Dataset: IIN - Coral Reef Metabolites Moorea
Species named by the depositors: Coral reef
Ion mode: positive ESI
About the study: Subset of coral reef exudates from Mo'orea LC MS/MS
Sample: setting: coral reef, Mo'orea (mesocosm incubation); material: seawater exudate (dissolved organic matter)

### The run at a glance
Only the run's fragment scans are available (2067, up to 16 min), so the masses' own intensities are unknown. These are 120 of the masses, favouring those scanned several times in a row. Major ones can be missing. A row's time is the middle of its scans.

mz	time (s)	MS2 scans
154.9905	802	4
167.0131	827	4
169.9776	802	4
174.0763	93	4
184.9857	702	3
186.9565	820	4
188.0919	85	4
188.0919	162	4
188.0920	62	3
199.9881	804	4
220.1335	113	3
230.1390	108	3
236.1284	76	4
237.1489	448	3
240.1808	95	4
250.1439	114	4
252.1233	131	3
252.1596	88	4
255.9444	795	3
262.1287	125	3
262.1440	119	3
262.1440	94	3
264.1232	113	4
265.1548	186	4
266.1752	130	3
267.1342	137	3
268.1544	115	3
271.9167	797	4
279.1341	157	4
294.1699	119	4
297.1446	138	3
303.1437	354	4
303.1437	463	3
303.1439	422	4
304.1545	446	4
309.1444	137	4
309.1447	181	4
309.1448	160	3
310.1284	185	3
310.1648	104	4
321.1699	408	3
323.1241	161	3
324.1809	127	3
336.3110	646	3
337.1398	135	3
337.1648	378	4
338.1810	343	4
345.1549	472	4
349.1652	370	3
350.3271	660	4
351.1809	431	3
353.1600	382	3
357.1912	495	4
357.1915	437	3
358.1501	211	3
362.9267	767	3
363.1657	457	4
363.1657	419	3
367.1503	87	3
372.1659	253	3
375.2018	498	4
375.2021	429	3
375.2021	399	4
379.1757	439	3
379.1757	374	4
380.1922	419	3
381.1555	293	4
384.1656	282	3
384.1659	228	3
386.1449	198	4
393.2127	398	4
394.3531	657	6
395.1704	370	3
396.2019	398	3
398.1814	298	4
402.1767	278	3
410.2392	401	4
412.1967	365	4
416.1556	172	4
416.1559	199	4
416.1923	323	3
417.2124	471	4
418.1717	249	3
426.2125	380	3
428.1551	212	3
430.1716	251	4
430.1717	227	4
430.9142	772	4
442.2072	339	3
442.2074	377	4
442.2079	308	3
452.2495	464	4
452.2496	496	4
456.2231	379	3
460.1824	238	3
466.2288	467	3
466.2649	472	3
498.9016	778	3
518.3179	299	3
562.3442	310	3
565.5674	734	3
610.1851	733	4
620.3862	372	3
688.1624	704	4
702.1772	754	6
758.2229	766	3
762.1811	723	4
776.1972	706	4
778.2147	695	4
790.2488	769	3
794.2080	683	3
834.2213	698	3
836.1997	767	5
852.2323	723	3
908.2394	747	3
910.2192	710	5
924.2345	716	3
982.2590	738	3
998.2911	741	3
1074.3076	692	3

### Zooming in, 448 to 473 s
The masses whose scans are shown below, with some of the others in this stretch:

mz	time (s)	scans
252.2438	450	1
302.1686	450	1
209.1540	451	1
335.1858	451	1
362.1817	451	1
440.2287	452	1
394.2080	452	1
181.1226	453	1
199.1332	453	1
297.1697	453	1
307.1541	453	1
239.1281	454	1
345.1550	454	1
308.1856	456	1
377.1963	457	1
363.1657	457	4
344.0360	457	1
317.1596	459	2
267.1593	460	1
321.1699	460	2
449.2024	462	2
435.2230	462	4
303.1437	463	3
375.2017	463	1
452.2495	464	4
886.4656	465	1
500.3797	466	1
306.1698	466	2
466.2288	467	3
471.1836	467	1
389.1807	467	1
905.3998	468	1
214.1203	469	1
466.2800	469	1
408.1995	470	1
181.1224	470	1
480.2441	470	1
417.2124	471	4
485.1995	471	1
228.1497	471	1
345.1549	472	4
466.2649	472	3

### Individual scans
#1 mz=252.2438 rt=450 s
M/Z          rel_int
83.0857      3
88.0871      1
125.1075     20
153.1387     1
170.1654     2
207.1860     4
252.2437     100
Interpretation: Tentatively 2,3-dicyclohexyl-1,1-dimethylguanidine, CN(C)C(=NC1CCCCC1)NC1CCCCC1 (C15H29N3, [M+H]+). (p = 0.51). Likely class: Organonitrogen compounds.
Candidates for C15H29N3 [M+H]+, with the chance of each:
  2,3-dicyclohexyl-1,1-dimethylguanidine, CN(C)C(=NC1CCCCC1)NC1CCCCC1: 0.51
  something else: 0.49
Peak assignments:
  83.0857 C6H11+ (loss of C9H19N3)
  125.1075 C7H13N2+ (loss of C8H17N)
  153.1387 C9H17N2+ (loss of C6H13N)
  170.1654 C9H20N3+ (loss of C6H10)
  207.1860 C13H23N2+ (loss of C2H7N)
  252.2437 C15H30N3+ precursor

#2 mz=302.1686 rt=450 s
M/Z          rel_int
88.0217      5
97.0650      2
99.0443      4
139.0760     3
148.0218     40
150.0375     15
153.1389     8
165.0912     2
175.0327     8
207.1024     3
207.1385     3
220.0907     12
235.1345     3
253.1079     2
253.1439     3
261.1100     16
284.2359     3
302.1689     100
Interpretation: Small ions: 99.0443 C5H7O2+, 97.0650 C6H9O+.

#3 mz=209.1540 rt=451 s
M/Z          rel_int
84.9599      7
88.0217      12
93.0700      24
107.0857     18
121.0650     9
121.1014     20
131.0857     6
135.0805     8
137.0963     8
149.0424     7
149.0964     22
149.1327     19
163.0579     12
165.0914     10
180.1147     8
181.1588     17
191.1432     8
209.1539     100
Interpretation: Composition C13H21O2+; not identified further. (p = 1.00).
Peak assignments:
  93.0700 C7H9+ (loss of C6H12O2)
  107.0857 C8H11+ (loss of C5H10O2)
  121.0650 C8H9O+ (loss of C5H12O)
  121.1014 C9H13+ (loss of C4H8O2)
  131.0857 C10H11+
  135.0805 C9H11O+ (loss of C4H10O)
  137.0963 C9H13O+ (loss of C4H8O)
  149.0964 C10H13O+ (loss of C3H8O)
  149.1327 C11H17+ (loss of C2H4O2)
  165.0914 C10H13O2+ (loss of C3H8)
  180.1147 C11H16O2+•
  181.1588 C12H21O+ (loss of CO)
  191.1432 C13H19O+ (loss of H2O)
  209.1539 C13H21O2+ precursor

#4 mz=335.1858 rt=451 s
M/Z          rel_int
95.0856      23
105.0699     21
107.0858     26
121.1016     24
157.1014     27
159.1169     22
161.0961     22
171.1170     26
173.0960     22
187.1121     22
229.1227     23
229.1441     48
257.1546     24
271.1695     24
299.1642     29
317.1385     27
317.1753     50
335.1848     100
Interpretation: Composition C19H27O5+; not identified further. (p = 1.00).
Peak assignments:
  95.0856 C7H11+
  105.0699 C8H9+
  107.0858 C8H11+
  121.1016 C9H13+
  157.1014 C12H13+ (loss of C7H14O5)
  159.1169 C12H15+ (loss of C7H12O5)
  161.0961 C11H13O+ (loss of C8H14O4)
  171.1170 C13H15+ (loss of C6H12O5)
  173.0960 C12H13O+ (loss of C7H14O4)
  187.1121 C13H15O+ (loss of C6H12O4)
  229.1227 C15H17O2+ (loss of C4H10O3)
  229.1441 C12H21O4+ (loss of C7H6O)
  257.1546 C17H21O2+ (loss of C2H6O3)
  271.1695 C18H23O2+ (loss of CH2O2 + H2O)
  299.1642 C19H23O3+ (loss of 2 H2O)
  317.1753 C19H25O4+ (loss of H2O)
  335.1848 C19H27O5+ precursor

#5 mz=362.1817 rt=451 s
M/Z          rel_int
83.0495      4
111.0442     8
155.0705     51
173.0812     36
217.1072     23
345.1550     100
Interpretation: Tentatively 1,4,11,14-tetraoxacycloicosane-5,10,15,20-tetrone, O=C1CCCCC(=O)OCCOC(=O)CCCCC(=O)OCCO1 (C16H24O8, [M+NH4]+). (p = 0.54). Likely class: Carboxylic acids and derivatives.
Candidates for C16H24O8 [M+NH4]+, with the chance of each:
  1,4,11,14-tetraoxacycloicosane-5,10,15,20-tetrone, O=C1CCCCC(=O)OCCOC(=O)CCCCC(=O)OCCO1: 0.54
  1,6,11,16-tetraoxacycloicosane-2,5,12,15-tetrone, O=C1CCC(=O)OCCCCOC(=O)CCC(=O)OCCCCO1: 0.03
  something else: 0.43
Peak assignments:
  111.0442 C6H7O2+
  155.0705 C8H11O3+
  173.0812 C8H13O4+ (loss of C8H15NO4)
  217.1072 C10H17O5+ (loss of C6H11NO3)
  345.1550 C16H25O8+ (loss of NH3)

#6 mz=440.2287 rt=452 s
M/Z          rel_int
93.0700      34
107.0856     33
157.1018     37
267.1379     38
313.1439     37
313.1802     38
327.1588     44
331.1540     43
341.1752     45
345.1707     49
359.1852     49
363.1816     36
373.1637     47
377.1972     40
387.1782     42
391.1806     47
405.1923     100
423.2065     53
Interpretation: Ion C22H34NO8+, likely [M+NH4]+ of C22H30O8; structure open. (p = 0.95).
Peak assignments:
  93.0700 C7H9+
  107.0856 C8H11+
  157.1018 C12H13+
  313.1439 C19H21O4+
  313.1802 C20H25O3+
  327.1588 C20H23O4+
  331.1540 C19H23O5+
  341.1752 C21H25O4+
  345.1707 C20H25O5+
  359.1852 C21H27O5+
  363.1816 C20H27O6+ (loss of C2H7NO2)
  373.1637 C21H25O6+
  377.1972 C21H29O6+ (loss of CH5NO2)
  405.1923 C22H29O7+ (loss of H2O + NH3)

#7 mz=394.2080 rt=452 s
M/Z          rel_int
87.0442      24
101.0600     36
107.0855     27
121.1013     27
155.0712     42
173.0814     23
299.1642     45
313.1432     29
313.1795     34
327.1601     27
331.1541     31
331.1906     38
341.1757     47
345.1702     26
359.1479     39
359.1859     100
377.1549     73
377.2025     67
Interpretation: Composition C17H32NO9+; not identified further. This scan alone may not settle the call. Some main peaks are unassigned, so the spectrum may be mixed.

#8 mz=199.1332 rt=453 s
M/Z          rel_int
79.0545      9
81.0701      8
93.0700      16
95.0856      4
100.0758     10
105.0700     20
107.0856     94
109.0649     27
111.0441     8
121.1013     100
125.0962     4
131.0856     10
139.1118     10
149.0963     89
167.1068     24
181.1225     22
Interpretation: Ion C11H19O3+, likely [M+H]+ of C11H18O3; structure open. (p = 0.86).
Peak assignments:
  79.0545 C6H7+ (loss of C5H12O3)
  81.0701 C6H9+ (loss of C5H10O3)
  93.0700 C7H9+ (loss of C4H10O3)
  105.0700 C8H9+
  107.0856 C8H11+ (loss of C3H8O3)
  109.0649 C7H9O+ (loss of C4H10O2)
  111.0441 C6H7O2+ (loss of C5H12O)
  121.1013 C9H13+ (loss of C2H6O3)
  125.0962 C8H13O+ (loss of C3H6O2)
  131.0856 C10H11+
  139.1118 C9H15O+ (loss of C2H4O2)
  149.0963 C10H13O+
  167.1068 C10H15O2+ (loss of CH4O)
  181.1225 C11H17O2+ (loss of H2O)

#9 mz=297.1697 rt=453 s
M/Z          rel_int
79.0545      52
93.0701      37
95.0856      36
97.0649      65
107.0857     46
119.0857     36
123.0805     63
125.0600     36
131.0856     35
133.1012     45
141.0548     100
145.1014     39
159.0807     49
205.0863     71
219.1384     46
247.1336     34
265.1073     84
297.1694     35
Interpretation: Ion C16H25O5+, likely [M+H]+ of C16H24O5; structure open. (p = 0.86).
Peak assignments:
  79.0545 C6H7+
  93.0701 C7H9+
  95.0856 C7H11+
  97.0649 C6H9O+
  107.0857 C8H11+ (loss of C8H14O5)
  119.0857 C9H11+ (loss of C7H14O5)
  123.0805 C8H11O+ (loss of C8H14O4)
  125.0600 C7H9O2+ (loss of C9H16O3)
  131.0856 C10H11+ (loss of C6H14O5)
  133.1012 C10H13+ (loss of C6H12O5)
  141.0548 C7H9O3+ (loss of C9H16O2)
  145.1014 C11H13+ (loss of C5H12O5)
  159.0807 C11H11O+
  219.1384 C14H19O2+ (loss of C2H6O3)
  247.1336 C15H19O3+
  297.1694 C16H25O5+ precursor

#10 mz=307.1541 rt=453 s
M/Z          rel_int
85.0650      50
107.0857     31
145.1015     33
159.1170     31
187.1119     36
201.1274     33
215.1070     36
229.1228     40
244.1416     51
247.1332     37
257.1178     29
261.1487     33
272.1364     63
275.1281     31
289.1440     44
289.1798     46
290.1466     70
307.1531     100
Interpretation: Composition C17H23O5+; not identified further. (p = 0.96).
Peak assignments:
  85.0650 C5H9O+
  107.0857 C8H11+
  145.1015 C11H13+ (loss of C6H10O5)
  159.1170 C12H15+ (loss of C5H8O5)
  187.1119 C13H15O+ (loss of C4H8O4)
  201.1274 C14H17O+ (loss of C3H6O4)
  215.1070 C14H15O2+ (loss of C3H8O3)
  229.1228 C15H17O2+ (loss of C2H6O3)
  247.1332 C15H19O3+ (loss of C2H4O2)
  257.1178 C16H17O3+
  261.1487 C16H21O3+ (loss of CH2O2)
  275.1281 C16H19O4+ (loss of CH4O)
  289.1440 C17H21O4+ (loss of H2O)
  307.1531 C17H23O5+ precursor

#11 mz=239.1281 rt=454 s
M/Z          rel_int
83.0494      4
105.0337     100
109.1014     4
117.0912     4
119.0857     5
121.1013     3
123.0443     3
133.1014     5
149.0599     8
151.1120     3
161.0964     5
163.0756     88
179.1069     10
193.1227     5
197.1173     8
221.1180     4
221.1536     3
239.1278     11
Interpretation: Ion C13H19O4+, likely [M+H]+ of C13H18O4; structure open. (p = 0.94). Likely class: Benzene and substituted derivatives.
Peak assignments:
  83.0494 C5H7O+ (loss of C8H12O3)
  105.0337 C7H5O+ (loss of C6H14O3)
  117.0912 C6H13O2+ (loss of C7H6O2)
  119.0857 C9H11+ (loss of C4H8O4)
  133.1014 C10H13+ (loss of C3H6O4)
  149.0599 C9H9O2+ (loss of C4H10O2)
  161.0964 C11H13O+ (loss of C2H6O3)
  163.0756 C10H11O2+ (loss of C3H8O2)
  179.1069 C11H15O2+ (loss of C2H4O2)
  193.1227 C12H17O2+ (loss of CH2O2)
  197.1173 C11H17O3+ (loss of C2H2O)
  221.1180 C13H17O3+ (loss of H2O)
  239.1278 C13H19O4+ precursor

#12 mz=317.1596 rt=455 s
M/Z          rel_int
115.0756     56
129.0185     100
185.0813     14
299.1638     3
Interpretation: Best ion formula, uncertain: C15H25O7+. (p = 0.85).
Peak assignments:
  115.0756 C6H11O2+
  129.0185 C5H5O4+ (loss of C10H20O3)
  185.0813 C9H13O4+ (loss of C6H12O3)

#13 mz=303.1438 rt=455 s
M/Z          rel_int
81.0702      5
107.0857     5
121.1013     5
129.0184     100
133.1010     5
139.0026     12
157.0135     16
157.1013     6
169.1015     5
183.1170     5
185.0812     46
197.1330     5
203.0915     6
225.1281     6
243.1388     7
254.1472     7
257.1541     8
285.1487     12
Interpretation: Ion C14H23O7+, likely [M+H]+ of C14H22O7; structure open. (p = 0.86). Likely class: Carboxylic acids and derivatives.
Peak assignments:
  81.0702 C6H9+
  107.0857 C8H11+ (loss of C6H12O7)
  121.1013 C9H13+ (loss of C5H10O7)
  129.0184 C5H5O4+ (loss of C9H18O3)
  133.1010 C10H13+ (loss of C4H10O7)
  157.0135 C6H5O5+ (loss of C8H18O2)
  157.1013 C12H13+
  169.1015 C13H13+
  185.0812 C9H13O4+ (loss of C5H10O3)
  203.0915 C9H15O5+ (loss of C5H8O2)

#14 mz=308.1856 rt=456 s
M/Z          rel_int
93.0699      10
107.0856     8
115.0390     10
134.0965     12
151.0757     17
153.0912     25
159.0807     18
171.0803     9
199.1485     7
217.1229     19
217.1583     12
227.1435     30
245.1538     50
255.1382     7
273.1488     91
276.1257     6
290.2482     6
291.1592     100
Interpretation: Ion C17H26NO4+, likely [M+NH4]+ of C17H22O4; structure open. (p = 0.96).
Peak assignments:
  93.0699 C7H9+
  107.0856 C8H11+
  115.0390 C5H7O3+ (loss of C12H19NO)
  151.0757 C9H11O2+ (loss of C8H15NO2)
  153.0912 C9H13O2+ (loss of C8H13NO2)
  159.0807 C11H11O+ (loss of C6H15NO3)
  199.1485 C15H19+ (loss of C2H7NO4)
  217.1229 C14H17O2+ (loss of C3H9NO2)
  217.1583 C15H21O+ (loss of C2H5NO3)
  227.1435 C16H19O+
  245.1538 C16H21O2+ (loss of CH5NO2)
  255.1382 C17H19O2+ (loss of 2 H2O + NH3)
  273.1488 C17H21O3+ (loss of H2O + NH3)
  291.1592 C17H23O4+ (loss of NH3)

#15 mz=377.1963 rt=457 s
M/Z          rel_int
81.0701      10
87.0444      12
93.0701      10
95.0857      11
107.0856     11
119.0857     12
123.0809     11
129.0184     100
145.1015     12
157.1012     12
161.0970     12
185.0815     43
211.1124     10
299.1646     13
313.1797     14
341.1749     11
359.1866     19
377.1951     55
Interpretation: Composition C21H29O6+; not identified further. (p = 1.00).
Peak assignments:
  81.0701 C6H9+
  87.0444 C4H7O2+
  93.0701 C7H9+
  95.0857 C7H11+
  107.0856 C8H11+
  119.0857 C9H11+
  123.0809 C8H11O+
  129.0184 C5H5O4+
  145.1015 C11H13+
  157.1012 C12H13+
  161.0970 C11H13O+
  185.0815 C9H13O4+ (loss of C12H16O2)
  211.1124 C15H15O+ (loss of C6H14O5)
  299.1646 C19H23O3+ (loss of C2H6O3)
  313.1797 C20H25O3+ (loss of CH2O2 + H2O)
  341.1749 C21H25O4+ (loss of 2 H2O)
  359.1866 C21H27O5+ (loss of H2O)
  377.1951 C21H29O6+ precursor

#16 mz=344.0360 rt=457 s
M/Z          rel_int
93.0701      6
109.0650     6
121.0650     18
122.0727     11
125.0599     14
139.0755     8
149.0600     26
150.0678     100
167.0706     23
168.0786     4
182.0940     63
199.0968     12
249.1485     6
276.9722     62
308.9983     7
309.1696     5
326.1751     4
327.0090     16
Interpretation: Neutral losses: NH3 to 327.0090. Small ions: 125.0599 C7H9O2+, 121.0650 C8H9O+, 109.0650 C7H9O+, 93.0701 C7H9+. Candidate ion formulas, none certain: C14H15ClNO5S+, score 0.38.

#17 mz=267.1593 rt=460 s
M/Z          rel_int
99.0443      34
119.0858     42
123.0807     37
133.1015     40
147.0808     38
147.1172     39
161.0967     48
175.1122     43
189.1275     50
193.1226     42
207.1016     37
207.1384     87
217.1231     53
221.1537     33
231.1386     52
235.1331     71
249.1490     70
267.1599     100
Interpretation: Composition C15H23O4+; not identified further. (p = 1.00).
Peak assignments:
  99.0443 C5H7O2+ (loss of C10H16O2)
  119.0858 C9H11+ (loss of C6H12O4)
  123.0807 C8H11O+ (loss of C7H12O3)
  133.1015 C10H13+ (loss of C5H10O4)
  147.0808 C10H11O+ (loss of C5H12O3)
  147.1172 C11H15+ (loss of C4H8O4)
  161.0967 C11H13O+ (loss of C4H10O3)
  175.1122 C12H15O+ (loss of C3H8O3)
  189.1275 C13H17O+ (loss of C2H6O3)
  193.1226 C12H17O2+ (loss of C3H6O2)
  207.1016 C12H15O3+ (loss of C3H8O)
  207.1384 C13H19O2+ (loss of C2H4O2)
  217.1231 C14H17O2+
  221.1537 C14H21O2+ (loss of CH2O2)
  231.1386 C15H19O2+ (loss of 2 H2O)
  235.1331 C14H19O3+ (loss of CH4O)
  249.1490 C15H21O3+ (loss of H2O)
  267.1599 C15H23O4+ precursor

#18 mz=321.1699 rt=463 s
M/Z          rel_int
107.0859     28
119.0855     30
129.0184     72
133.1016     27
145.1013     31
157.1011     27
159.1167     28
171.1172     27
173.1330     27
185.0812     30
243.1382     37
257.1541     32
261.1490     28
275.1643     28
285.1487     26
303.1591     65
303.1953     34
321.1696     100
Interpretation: Composition C18H25O5+; not identified further. (p = 1.00).
Peak assignments:
  107.0859 C8H11+
  119.0855 C9H11+
  129.0184 C5H5O4+ (loss of C13H20O)
  133.1016 C10H13+ (loss of C8H12O5)
  145.1013 C11H13+ (loss of C7H12O5)
  157.1011 C12H13+ (loss of C6H12O5)
  159.1167 C12H15+ (loss of C6H10O5)
  171.1172 C13H15+ (loss of C5H10O5)
  173.1330 C13H17+ (loss of C5H8O5)
  185.0812 C9H13O4+ (loss of C9H12O)
  243.1382 C16H19O2+ (loss of C2H6O3)
  257.1541 C17H21O2+ (loss of CH2O2 + H2O)
  261.1490 C16H21O3+ (loss of C2H4O2)
  275.1643 C17H23O3+ (loss of CH2O2)
  285.1487 C18H21O3+ (loss of 2 H2O)
  303.1591 C18H23O4+ (loss of H2O)
  321.1696 C18H25O5+ precursor

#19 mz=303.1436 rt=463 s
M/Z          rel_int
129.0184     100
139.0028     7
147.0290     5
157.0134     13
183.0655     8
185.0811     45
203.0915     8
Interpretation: Composition C14H23O7+; not identified further. (p = 1.00). Likely class: Carboxylic acids and derivatives.
Peak assignments:
  129.0184 C5H5O4+ (loss of C9H18O3)
  147.0290 C5H7O5+ (loss of C9H16O2)
  157.0134 C6H5O5+ (loss of C8H18O2)
  183.0655 C9H11O4+ (loss of C5H12O3)
  185.0811 C9H13O4+ (loss of C5H10O3)
  203.0915 C9H15O5+ (loss of C5H8O2)

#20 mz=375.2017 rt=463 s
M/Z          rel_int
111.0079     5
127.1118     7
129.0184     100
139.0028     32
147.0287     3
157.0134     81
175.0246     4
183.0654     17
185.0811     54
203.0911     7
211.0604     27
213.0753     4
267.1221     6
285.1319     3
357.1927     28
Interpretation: Ion C18H31O8+, likely [M+H]+ of C18H30O8; structure open. (p = 0.90). Likely class: Carboxylic acids and derivatives.
Peak assignments:
  111.0079 C5H3O3+
  127.1118 C8H15O+
  129.0184 C5H5O4+
  157.0134 C6H5O5+
  175.0246 C6H7O6+
  183.0654 C9H11O4+ (loss of C9H20O4)
  185.0811 C9H13O4+ (loss of C9H18O4)
  203.0911 C9H15O5+ (loss of C9H16O3)
  213.0753 C10H13O5+ (loss of C8H18O3)

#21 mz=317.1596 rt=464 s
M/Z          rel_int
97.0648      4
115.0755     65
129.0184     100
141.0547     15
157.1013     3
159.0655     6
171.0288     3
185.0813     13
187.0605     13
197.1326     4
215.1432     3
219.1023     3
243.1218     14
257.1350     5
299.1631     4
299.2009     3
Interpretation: Ion C15H25O7+, likely [M+H]+ of C15H24O7; structure open. (p = 0.86).
Peak assignments:
  97.0648 C6H9O+
  115.0755 C6H11O2+
  129.0184 C5H5O4+ (loss of C10H20O3)
  141.0547 C7H9O3+ (loss of C8H16O4)
  159.0655 C7H11O4+ (loss of C8H14O3)
  185.0813 C9H13O4+ (loss of C6H12O3)
  187.0605 C8H11O5+ (loss of C7H14O2)

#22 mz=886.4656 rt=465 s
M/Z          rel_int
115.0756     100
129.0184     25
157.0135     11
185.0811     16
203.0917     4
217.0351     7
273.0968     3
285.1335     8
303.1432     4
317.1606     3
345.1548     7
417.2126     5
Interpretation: Ion C40H72NO20+, likely [2M+NH4]+ of C20H34O10; structure open. (p = 0.91). Likely class: Carboxylic acids and derivatives. Another ion of the same compound would help confirm this.
Peak assignments:
  115.0756 C6H11O2+
  129.0184 C5H5O4+
  157.0135 C6H5O5+
  185.0811 C9H13O4+
  203.0917 C9H15O5+
  217.0351 C8H9O7+
  285.1335 C14H21O6+
  303.1432 C14H23O7+
  345.1548 C16H25O8+
  417.2126 C20H33O9+

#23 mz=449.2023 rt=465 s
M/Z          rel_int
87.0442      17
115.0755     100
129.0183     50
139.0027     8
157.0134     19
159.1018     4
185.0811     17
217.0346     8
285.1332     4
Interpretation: Composition C20H33O11+; not identified further. (p = 0.95). Likely class: Carboxylic acids and derivatives.
Peak assignments:
  87.0442 C4H7O2+
  115.0755 C6H11O2+
  129.0183 C5H5O4+
  157.0134 C6H5O5+
  185.0811 C9H13O4+
  217.0346 C8H9O7+

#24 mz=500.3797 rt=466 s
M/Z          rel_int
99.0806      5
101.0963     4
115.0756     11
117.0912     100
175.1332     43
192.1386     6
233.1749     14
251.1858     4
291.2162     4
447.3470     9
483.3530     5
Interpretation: Likely PPG (8), CC(O)COC(C)COC(C)COC(C)COC(C)COC(C)COC(C)COC(C)CO (C24H50O9, [M+NH4]+). (p = 0.76). Likely class: Organooxygen compounds.
Candidates for C24H50O9 [M+NH4]+, with the chance of each:
  PPG (8), CC(O)COC(C)COC(C)COC(C)COC(C)COC(C)COC(C)COC(C)CO: 0.76
  OCCCOCCCOCCCOCCCOCCCOCCCOCCCOCCCO: 0.05
  CC(O)COC(C)COC(C)COC(C)COCC(C)OCC(C)OCC(C)OCC(C)O: 0.04
  something else: 0.15
Peak assignments:
  99.0806 C6H11O+
  101.0963 C6H13O+
  115.0756 C6H11O2+
  117.0912 C6H13O2+
  175.1332 C9H19O3+
  192.1386 C12H18NO+
  233.1749 C12H25O4+
  483.3530 C24H51O9+ (loss of NH3)

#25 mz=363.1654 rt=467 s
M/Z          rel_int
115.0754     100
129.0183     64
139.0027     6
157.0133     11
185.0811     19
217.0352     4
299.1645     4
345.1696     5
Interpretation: Ion C16H27O9+, likely [M+H]+ of C16H26O9; structure open. (p = 0.97). Likely class: Carboxylic acids and derivatives.
Peak assignments:
  115.0754 C6H11O2+
  129.0183 C5H5O4+
  157.0133 C6H5O5+
  185.0811 C9H13O4+ (loss of C7H14O5)
  217.0352 C8H9O7+ (loss of C8H18O2)

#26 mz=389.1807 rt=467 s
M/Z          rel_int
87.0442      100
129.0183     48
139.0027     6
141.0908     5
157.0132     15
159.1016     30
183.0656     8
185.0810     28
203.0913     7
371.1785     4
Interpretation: Ion C18H29O9+, likely [M+H]+ of C18H28O9; structure open. (p = 0.77).
Peak assignments:
  87.0442 C4H7O2+
  129.0183 C5H5O4+
  141.0908 C8H13O2+
  157.0132 C6H5O5+
  159.1016 C8H15O3+
  183.0656 C9H11O4+
  185.0810 C9H13O4+
  203.0913 C9H15O5+ (loss of C9H14O4)

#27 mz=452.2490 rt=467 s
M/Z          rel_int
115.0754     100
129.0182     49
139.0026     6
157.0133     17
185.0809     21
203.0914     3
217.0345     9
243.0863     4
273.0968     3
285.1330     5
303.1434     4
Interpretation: Elutes with scan 22, and the two masses fit one molecule, C20H34O10, as [2M+NH4]+ there and [M+NH4]+ here. So this ion is probably C20H38NO10+.
Peak assignments:
  115.0754 C6H11O2+
  129.0182 C5H5O4+
  157.0133 C6H5O5+
  185.0809 C9H13O4+
  217.0345 C8H9O7+

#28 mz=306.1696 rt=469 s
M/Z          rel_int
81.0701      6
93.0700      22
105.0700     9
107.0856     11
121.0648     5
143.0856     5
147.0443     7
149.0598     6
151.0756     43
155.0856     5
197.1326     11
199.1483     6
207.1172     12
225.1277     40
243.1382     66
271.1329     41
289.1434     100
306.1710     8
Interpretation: Ion C17H24NO4+, likely [M+NH4]+ of C17H20O4; structure open. (p = 0.99).
Peak assignments:
  81.0701 C6H9+
  93.0700 C7H9+
  105.0700 C8H9+
  107.0856 C8H11+ (loss of C9H13NO4)
  121.0648 C8H9O+ (loss of C9H15NO3)
  143.0856 C11H11+ (loss of C6H13NO4)
  147.0443 C9H7O2+ (loss of C8H17NO2)
  149.0598 C9H9O2+ (loss of C8H15NO2)
  151.0756 C9H11O2+ (loss of C8H13NO2)
  155.0856 C12H11+ (loss of C5H13NO4)
  197.1326 C15H17+ (loss of C2H7NO4)
  199.1483 C15H19+ (loss of C2H5NO4)
  207.1172 C16H15+
  225.1277 C16H17O+
  243.1382 C16H19O2+ (loss of CH5NO2)
  271.1329 C17H19O3+ (loss of H2O + NH3)
  289.1434 C17H21O4+ (loss of NH3)
  306.1710 C17H24NO4+ precursor

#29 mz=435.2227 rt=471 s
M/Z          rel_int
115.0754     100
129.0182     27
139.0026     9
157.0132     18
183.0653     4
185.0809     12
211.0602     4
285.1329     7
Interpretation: Ion C20H35O10+, likely [M+H]+ of C20H34O10; structure open. (p = 0.96). Likely class: Carboxylic acids and derivatives.
Peak assignments:
  115.0754 C6H11O2+
  129.0182 C5H5O4+
  157.0132 C6H5O5+
  183.0653 C9H11O4+
  185.0809 C9H13O4+
  211.0602 C10H11O5+
  285.1329 C14H21O6+ (loss of C6H14O4)

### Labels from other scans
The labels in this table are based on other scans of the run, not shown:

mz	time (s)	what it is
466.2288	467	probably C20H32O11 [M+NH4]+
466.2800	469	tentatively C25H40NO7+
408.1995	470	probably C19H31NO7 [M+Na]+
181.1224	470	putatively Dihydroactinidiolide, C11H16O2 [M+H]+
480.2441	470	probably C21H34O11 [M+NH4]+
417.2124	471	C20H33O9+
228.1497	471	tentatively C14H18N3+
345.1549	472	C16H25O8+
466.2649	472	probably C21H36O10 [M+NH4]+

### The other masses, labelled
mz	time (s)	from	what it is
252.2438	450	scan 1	tentatively 2,3-dicyclohexyl-1,1-dimethylguanidine, C15H29N3 [M+H]+, usually a lab contaminant
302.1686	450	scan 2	no label
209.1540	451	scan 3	C13H21O2+
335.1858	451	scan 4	C19H27O5+
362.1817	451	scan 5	tentatively 1,4,11,14-tetraoxacycloicosane-5,10,15,20-tetrone, C16H24O8 [M+NH4]+, usually a lab contaminant
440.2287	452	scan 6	probably C22H30O8 [M+NH4]+
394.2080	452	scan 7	probably C17H32NO9+ (the spectrum may be mixed)
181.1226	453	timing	probably [M+H-H2O]+ of the molecule that gives 199.1332 (C11H18O3)
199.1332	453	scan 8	probably C11H18O3 [M+H]+
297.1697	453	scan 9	probably C16H24O5 [M+H]+
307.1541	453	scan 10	C17H23O5+
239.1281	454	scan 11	probably C13H18O4 [M+H]+
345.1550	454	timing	probably [M+H]+ of the molecule that gives 362.1817 (C16H24O8), usually a lab contaminant
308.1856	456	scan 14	probably C17H22O4 [M+NH4]+
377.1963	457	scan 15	C21H29O6+
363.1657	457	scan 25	probably C16H26O9 [M+H]+
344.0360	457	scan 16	no label
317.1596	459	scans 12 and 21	probably C15H24O7 [M+H]+
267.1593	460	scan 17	C15H23O4+
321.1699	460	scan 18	C18H25O5+
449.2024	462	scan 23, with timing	probably [M+H]+ of the molecule that gives 466.2288 (C20H32O11)
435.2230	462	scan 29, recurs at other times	probably C20H34O10 [M+H]+ (perhaps background, or a peak's tail)
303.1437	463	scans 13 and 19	probably C14H22O7 [M+H]+
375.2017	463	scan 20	probably C18H30O8 [M+H]+
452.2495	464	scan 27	probably C20H34O10 [M+NH4]+
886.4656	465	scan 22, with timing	probably [2M+NH4]+ of the molecule that gives 452.2495 (C20H34O10)
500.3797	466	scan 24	likely PPG (8), C24H50O9 [M+NH4]+, usually a lab contaminant
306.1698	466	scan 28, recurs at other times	probably C17H20O4 [M+NH4]+ (perhaps background, or a peak's tail)
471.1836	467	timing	probably [M+Na]+ of the molecule that gives 466.2288 (C20H32O11)
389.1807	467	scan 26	probably C18H28O9 [M+H]+
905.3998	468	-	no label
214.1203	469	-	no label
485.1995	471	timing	probably [M+Na]+ of the molecule that gives 480.2441 (C21H34O11)

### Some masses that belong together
- At 451 s, 2 masses probably come from one molecule, tentatively 1,4,11,14-tetraoxacycloicosane-5,10,15,20-tetrone (C16H24O8), usually a lab contaminant: 362.1817 [M+NH4]+ and 345.1550 [M+H]+.
- At 453 s, 2 masses probably come from one molecule, C11H18O3: 199.1332 [M+H]+ and 181.1226 [M+H-H2O]+.
- At 464 s, 2 masses probably come from one molecule, C20H34O10: 452.2495 [M+NH4]+ and 886.4656 [2M+NH4]+.
- At 467 s, 3 masses probably come from one molecule, C20H32O11: 466.2288 [M+NH4]+, 449.2024 [M+H]+ and 471.1836 [M+Na]+.
- At 470 s, 2 masses probably come from one molecule, C21H34O11: 480.2441 [M+NH4]+ and 485.1995 [M+Na]+.